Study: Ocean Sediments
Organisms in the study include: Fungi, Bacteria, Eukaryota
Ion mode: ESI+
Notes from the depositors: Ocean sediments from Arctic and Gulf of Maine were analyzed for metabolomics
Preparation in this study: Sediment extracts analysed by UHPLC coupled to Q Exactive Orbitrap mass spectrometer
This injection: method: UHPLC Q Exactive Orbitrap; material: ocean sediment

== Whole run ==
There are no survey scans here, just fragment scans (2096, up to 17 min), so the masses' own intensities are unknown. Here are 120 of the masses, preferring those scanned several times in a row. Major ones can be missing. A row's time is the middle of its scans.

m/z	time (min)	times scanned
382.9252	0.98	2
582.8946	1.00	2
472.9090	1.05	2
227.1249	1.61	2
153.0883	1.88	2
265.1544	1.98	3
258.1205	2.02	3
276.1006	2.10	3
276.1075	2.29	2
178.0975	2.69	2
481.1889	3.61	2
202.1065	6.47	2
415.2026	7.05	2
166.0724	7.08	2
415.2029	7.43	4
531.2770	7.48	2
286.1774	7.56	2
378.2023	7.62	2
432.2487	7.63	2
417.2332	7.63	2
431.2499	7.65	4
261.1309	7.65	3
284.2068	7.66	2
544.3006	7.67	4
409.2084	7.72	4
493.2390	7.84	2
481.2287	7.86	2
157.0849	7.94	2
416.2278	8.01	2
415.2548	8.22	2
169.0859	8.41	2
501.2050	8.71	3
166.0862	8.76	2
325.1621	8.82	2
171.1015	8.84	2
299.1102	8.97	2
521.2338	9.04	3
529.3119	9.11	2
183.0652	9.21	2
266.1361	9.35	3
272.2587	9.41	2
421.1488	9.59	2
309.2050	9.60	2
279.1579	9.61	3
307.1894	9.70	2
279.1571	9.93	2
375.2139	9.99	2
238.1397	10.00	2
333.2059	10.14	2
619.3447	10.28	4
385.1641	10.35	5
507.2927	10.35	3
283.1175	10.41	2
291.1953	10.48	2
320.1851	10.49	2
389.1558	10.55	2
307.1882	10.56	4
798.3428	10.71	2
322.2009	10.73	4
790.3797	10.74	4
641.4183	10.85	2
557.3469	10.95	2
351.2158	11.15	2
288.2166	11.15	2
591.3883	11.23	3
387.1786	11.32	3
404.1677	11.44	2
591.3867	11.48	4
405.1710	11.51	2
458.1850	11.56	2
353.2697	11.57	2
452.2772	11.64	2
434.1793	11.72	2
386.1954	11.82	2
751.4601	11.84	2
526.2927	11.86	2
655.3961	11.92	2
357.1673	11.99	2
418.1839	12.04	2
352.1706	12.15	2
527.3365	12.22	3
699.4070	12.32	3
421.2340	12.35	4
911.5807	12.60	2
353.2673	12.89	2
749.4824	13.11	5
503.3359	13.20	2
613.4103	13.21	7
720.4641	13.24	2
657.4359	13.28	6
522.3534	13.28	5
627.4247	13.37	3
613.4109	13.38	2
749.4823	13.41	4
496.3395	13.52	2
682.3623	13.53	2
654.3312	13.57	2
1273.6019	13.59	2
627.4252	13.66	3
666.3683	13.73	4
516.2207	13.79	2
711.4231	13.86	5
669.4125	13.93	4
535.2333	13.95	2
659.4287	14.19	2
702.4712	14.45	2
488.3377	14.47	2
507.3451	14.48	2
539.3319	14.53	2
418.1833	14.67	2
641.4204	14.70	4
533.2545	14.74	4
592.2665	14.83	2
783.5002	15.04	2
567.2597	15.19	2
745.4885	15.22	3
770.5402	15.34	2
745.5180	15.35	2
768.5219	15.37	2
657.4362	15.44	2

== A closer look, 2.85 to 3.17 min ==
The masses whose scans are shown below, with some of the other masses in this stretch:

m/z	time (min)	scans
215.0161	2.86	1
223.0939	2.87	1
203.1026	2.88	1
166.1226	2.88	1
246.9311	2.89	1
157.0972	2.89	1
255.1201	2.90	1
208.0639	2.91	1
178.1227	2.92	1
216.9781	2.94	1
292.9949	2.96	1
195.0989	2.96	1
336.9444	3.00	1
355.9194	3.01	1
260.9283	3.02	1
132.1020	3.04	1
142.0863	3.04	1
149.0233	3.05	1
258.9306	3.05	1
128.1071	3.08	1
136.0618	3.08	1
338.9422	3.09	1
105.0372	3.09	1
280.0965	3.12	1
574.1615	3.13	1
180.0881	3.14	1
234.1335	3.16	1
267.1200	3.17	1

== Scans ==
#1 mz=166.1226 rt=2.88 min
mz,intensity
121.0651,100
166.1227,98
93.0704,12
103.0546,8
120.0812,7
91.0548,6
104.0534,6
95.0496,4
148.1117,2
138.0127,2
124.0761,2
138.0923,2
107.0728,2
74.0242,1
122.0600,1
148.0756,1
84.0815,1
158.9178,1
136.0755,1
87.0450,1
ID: Ion formula C10H16NO+; adduct and structure open. Confidence 1.00.
Peak assignments: 91.0548: C7H7+ loss of C3H9NO | 93.0704: C7H9+ loss of C3H7NO | 95.0496: C6H7O+ loss of C4H9N | 103.0546: C8H7+ | 120.0812: C8H10N+ loss of C2H6O | 121.0651: C8H9O+ loss of C2H7N | 166.1227: C10H16NO+ precursor

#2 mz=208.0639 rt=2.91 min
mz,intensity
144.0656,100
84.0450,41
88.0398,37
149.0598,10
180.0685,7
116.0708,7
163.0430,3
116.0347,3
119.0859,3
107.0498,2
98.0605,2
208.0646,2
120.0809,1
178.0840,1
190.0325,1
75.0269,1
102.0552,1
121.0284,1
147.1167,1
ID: Ion C7H14NO4S+, likely [M+H]+ of C7H13NO4S; structure open. Confidence 0.97.
Peak assignments: 84.0450: C4H6NO+ loss of C3H8O3S | 88.0398: C3H6NO2+ loss of C4H8O2S | 116.0708: C5H10NO2+ loss of C2H4O2S | 144.0656: C6H10NO3+ loss of CH4OS | 180.0685: C6H14NO3S+ loss of CO | 208.0646: C7H14NO4S+ precursor

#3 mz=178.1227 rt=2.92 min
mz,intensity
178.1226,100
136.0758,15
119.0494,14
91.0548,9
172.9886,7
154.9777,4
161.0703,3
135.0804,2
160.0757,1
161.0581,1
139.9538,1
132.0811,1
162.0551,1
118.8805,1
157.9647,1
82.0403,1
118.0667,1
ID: Ion C11H16NO+, likely [M+H]+ of C11H15NO; structure open. Confidence 0.95.
Chance of each structure: Deterenol, CC(C)NCC(O)c1ccc(O)cc1 as [M+H-H2O]+: 0.13 | 1-(3-methylfuran-2-yl)-N-propylprop-2-yn-1-amine, C#CC(NCCC)c1occc1C as [M+H]+: 0.07 | 4-methyl-N-propan-2-ylbenzamide, Cc1ccc(C(=O)NC(C)C)cc1 as [M+H]+: 0.06 | none of these: 0.74
Peak assignments: 91.0548: C7H7+ loss of C4H9NO | 119.0494: C8H7O+ loss of C3H9N | 132.0811: C9H10N+ loss of C2H6O | 135.0804: C9H11O+ loss of C2H5N | 136.0758: C8H10NO+ loss of C3H6 | 178.1226: C11H16NO+ precursor

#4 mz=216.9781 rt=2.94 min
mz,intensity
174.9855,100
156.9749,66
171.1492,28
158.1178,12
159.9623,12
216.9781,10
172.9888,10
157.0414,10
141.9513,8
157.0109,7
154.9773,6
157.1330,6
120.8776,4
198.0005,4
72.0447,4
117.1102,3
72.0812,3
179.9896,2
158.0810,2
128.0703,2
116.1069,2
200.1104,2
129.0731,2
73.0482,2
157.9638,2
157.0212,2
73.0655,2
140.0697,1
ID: Precursor loses CO2 to 172.9888. Formula: undetermined. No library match.

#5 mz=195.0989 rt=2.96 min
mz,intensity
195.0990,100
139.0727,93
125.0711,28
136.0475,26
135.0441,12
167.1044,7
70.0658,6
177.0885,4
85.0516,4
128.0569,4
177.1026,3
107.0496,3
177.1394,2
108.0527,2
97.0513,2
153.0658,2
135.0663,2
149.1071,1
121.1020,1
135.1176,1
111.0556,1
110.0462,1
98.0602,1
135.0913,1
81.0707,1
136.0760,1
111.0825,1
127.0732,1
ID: Ion formula probably C7H11N6O+. This ion alone may not settle the call. Confidence 0.81.
Peak assignments: 70.0658: C4H8N+ loss of C3H3N5O | 167.1044: C6H11N6+ loss of CO | 177.0885: C7H9N6+ loss of H2O | 195.0990: C7H11N6O+ precursor

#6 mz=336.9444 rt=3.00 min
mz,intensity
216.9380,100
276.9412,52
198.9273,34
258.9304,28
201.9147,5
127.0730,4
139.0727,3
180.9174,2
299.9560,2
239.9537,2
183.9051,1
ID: Likely inorganic or metal-containing ion. Confidence 0.80.

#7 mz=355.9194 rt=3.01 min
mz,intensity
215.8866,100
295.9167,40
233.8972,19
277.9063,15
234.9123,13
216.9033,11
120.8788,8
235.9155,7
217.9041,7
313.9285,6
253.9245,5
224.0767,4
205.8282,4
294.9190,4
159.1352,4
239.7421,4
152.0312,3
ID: Likely inorganic or metal-containing ion. Confidence 0.80.

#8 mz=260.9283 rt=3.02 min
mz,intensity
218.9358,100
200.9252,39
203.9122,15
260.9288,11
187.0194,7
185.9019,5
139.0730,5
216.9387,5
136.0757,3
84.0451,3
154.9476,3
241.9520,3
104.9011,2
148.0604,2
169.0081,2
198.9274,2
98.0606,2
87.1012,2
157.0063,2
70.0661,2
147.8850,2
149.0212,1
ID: Likely inorganic or metal-containing ion. Confidence 0.80.

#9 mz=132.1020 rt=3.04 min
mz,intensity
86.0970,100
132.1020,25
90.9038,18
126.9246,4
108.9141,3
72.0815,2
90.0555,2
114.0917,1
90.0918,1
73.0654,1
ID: Ion C6H14NO2+, likely [M+H]+ of C6H13NO2; structure open. Confidence 0.97.
Chance of each structure for C6H13NO2 [M+H]+: Leucine, CC(C)CC(N)C(=O)O: 0.28 | Isoleucine, CCC(C)C(N)C(=O)O: 0.10 | none of these: 0.62
Peak assignments: 86.0970: C5H12N+ loss of CH2O2 | 132.1020: C6H14NO2+ precursor

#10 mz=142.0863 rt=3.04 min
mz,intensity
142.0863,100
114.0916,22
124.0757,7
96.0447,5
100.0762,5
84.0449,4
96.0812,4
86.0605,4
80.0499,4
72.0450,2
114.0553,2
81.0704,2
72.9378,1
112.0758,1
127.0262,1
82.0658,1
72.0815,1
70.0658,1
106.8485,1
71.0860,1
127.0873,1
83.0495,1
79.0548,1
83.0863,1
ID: Ion formula C7H12NO2+; adduct and structure open. Confidence 0.99.
Peak assignments: 70.0658: C4H8N+ loss of C3H4O2 | 71.0860: C5H11+ loss of C2HNO2 | 72.0450: C3H6NO+ loss of C4H6O | 72.0815: C4H10N+ loss of C3H2O2 | 79.0548: C6H7+ loss of CH5NO2 | 80.0499: C5H6N+ loss of C2H6O2 | 81.0704: C6H9+ loss of CH3NO2 | 82.0658: C5H8N+ loss of C2H4O2 | 83.0495: C5H7O+ loss of C2H5NO | 84.0449: C4H6NO+ loss of C3H6O | 86.0605: C4H8NO+ loss of C3H4O | 96.0447: C5H6NO+ loss of C2H6O | 96.0812: C6H10N+ loss of CH2O2 | 100.0762: C5H10NO+ loss of C2H2O | 112.0758: C6H10NO+ loss of CH2O | 114.0553: C5H8NO2+ loss of C2H4 | 114.0916: C6H12NO+ loss of CO | 124.0757: C7H10NO+ loss of H2O | 142.0863: C7H12NO2+ precursor

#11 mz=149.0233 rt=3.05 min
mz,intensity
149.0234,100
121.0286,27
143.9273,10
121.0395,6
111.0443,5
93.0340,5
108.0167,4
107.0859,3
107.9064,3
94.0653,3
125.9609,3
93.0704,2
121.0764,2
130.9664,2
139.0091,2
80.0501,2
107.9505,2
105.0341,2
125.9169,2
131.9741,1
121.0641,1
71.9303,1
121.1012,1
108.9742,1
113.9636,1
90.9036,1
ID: Ion formula C8H5O3+; adduct and structure open. Confidence 1.00.
Peak assignments: 93.0340: C6H5O+ loss of C2O2 | 105.0341: C7H5O+ loss of CO2 | 121.0286: C7H5O2+ loss of CO | 149.0234: C8H5O3+ precursor

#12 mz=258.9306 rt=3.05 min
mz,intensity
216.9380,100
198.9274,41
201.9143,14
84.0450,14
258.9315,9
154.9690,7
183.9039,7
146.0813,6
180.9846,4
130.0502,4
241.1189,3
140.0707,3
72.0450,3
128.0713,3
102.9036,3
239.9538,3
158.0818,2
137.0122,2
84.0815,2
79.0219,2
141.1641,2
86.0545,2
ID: Likely inorganic or metal-containing ion. Confidence 0.80.

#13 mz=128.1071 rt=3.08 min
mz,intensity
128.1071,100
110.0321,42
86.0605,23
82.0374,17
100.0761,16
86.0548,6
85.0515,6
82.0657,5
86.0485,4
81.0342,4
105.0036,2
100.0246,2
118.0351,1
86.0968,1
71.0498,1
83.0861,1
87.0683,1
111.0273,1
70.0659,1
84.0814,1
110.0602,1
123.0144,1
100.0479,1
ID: Ion formula probably C7H14NO+.

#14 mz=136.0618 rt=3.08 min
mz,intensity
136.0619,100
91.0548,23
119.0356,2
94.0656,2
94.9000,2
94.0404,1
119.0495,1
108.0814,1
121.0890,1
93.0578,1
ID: Ion formula C5H6N5+; adduct and structure open.

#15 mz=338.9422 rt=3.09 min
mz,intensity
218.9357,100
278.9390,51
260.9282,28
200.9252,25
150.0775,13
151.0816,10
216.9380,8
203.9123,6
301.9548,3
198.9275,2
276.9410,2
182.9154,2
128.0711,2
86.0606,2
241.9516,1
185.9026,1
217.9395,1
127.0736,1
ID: Likely inorganic or metal-containing ion. Confidence 0.80.

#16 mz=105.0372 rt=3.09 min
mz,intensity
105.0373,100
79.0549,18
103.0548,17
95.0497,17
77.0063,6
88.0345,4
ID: Precursor loses C2H4 to 77.0063. Formula: undetermined. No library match.

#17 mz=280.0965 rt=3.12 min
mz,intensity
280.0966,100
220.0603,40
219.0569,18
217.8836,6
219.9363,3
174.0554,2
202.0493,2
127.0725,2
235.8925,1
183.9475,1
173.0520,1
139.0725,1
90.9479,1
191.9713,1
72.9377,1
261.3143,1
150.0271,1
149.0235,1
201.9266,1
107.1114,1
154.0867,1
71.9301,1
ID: Likely calcium adduct ion: CaC11H18N3O3+. Confidence 0.67.

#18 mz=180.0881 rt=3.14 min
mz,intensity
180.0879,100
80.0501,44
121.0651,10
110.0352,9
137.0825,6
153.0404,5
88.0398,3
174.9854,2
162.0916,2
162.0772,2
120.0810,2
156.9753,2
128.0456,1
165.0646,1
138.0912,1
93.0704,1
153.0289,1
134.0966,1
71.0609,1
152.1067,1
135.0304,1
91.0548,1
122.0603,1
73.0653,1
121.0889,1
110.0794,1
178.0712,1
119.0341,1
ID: Ion C7H10N5O+, likely [M+H]+ of C7H9N5O; structure open. Confidence 0.82.
Peak assignments: 80.0501: C5H6N+ loss of C2H4N4O | 110.0352: C4H4N3O+ loss of C3H6N2 | 137.0825: C6H9N4+ loss of HNCO | 162.0772: C7H8N5+ loss of H2O | 180.0879: C7H10N5O+ precursor

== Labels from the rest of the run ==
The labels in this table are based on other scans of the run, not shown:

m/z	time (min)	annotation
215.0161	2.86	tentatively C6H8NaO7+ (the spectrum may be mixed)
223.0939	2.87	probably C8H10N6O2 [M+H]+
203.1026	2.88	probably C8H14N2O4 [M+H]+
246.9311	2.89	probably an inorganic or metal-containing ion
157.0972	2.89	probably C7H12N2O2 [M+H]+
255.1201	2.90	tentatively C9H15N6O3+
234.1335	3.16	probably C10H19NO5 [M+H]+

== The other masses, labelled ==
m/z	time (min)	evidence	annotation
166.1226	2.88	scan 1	C10H16NO+
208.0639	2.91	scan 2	probably C7H13NO4S [M+H]+
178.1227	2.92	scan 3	probably C11H15NO [M+H]+
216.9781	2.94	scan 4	no label
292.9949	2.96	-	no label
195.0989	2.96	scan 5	tentatively C7H11N6O+
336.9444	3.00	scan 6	probably an inorganic or metal-containing ion
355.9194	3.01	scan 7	probably an inorganic or metal-containing ion
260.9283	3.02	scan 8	probably an inorganic or metal-containing ion
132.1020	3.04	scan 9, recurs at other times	probably C6H13NO2 [M+H]+ (perhaps background, or a peak's tail)
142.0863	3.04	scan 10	C7H12NO2+
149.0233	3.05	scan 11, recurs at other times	C8H5O3+ (perhaps background, or a peak's tail)
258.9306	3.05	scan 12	probably an inorganic or metal-containing ion
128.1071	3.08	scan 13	tentatively C7H14NO+
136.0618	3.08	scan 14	probably C5H6N5+
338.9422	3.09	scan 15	probably an inorganic or metal-containing ion
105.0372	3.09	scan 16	no label
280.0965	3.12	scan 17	probably a calcium adduct ion
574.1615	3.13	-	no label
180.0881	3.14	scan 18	probably C7H9N5O [M+H]+
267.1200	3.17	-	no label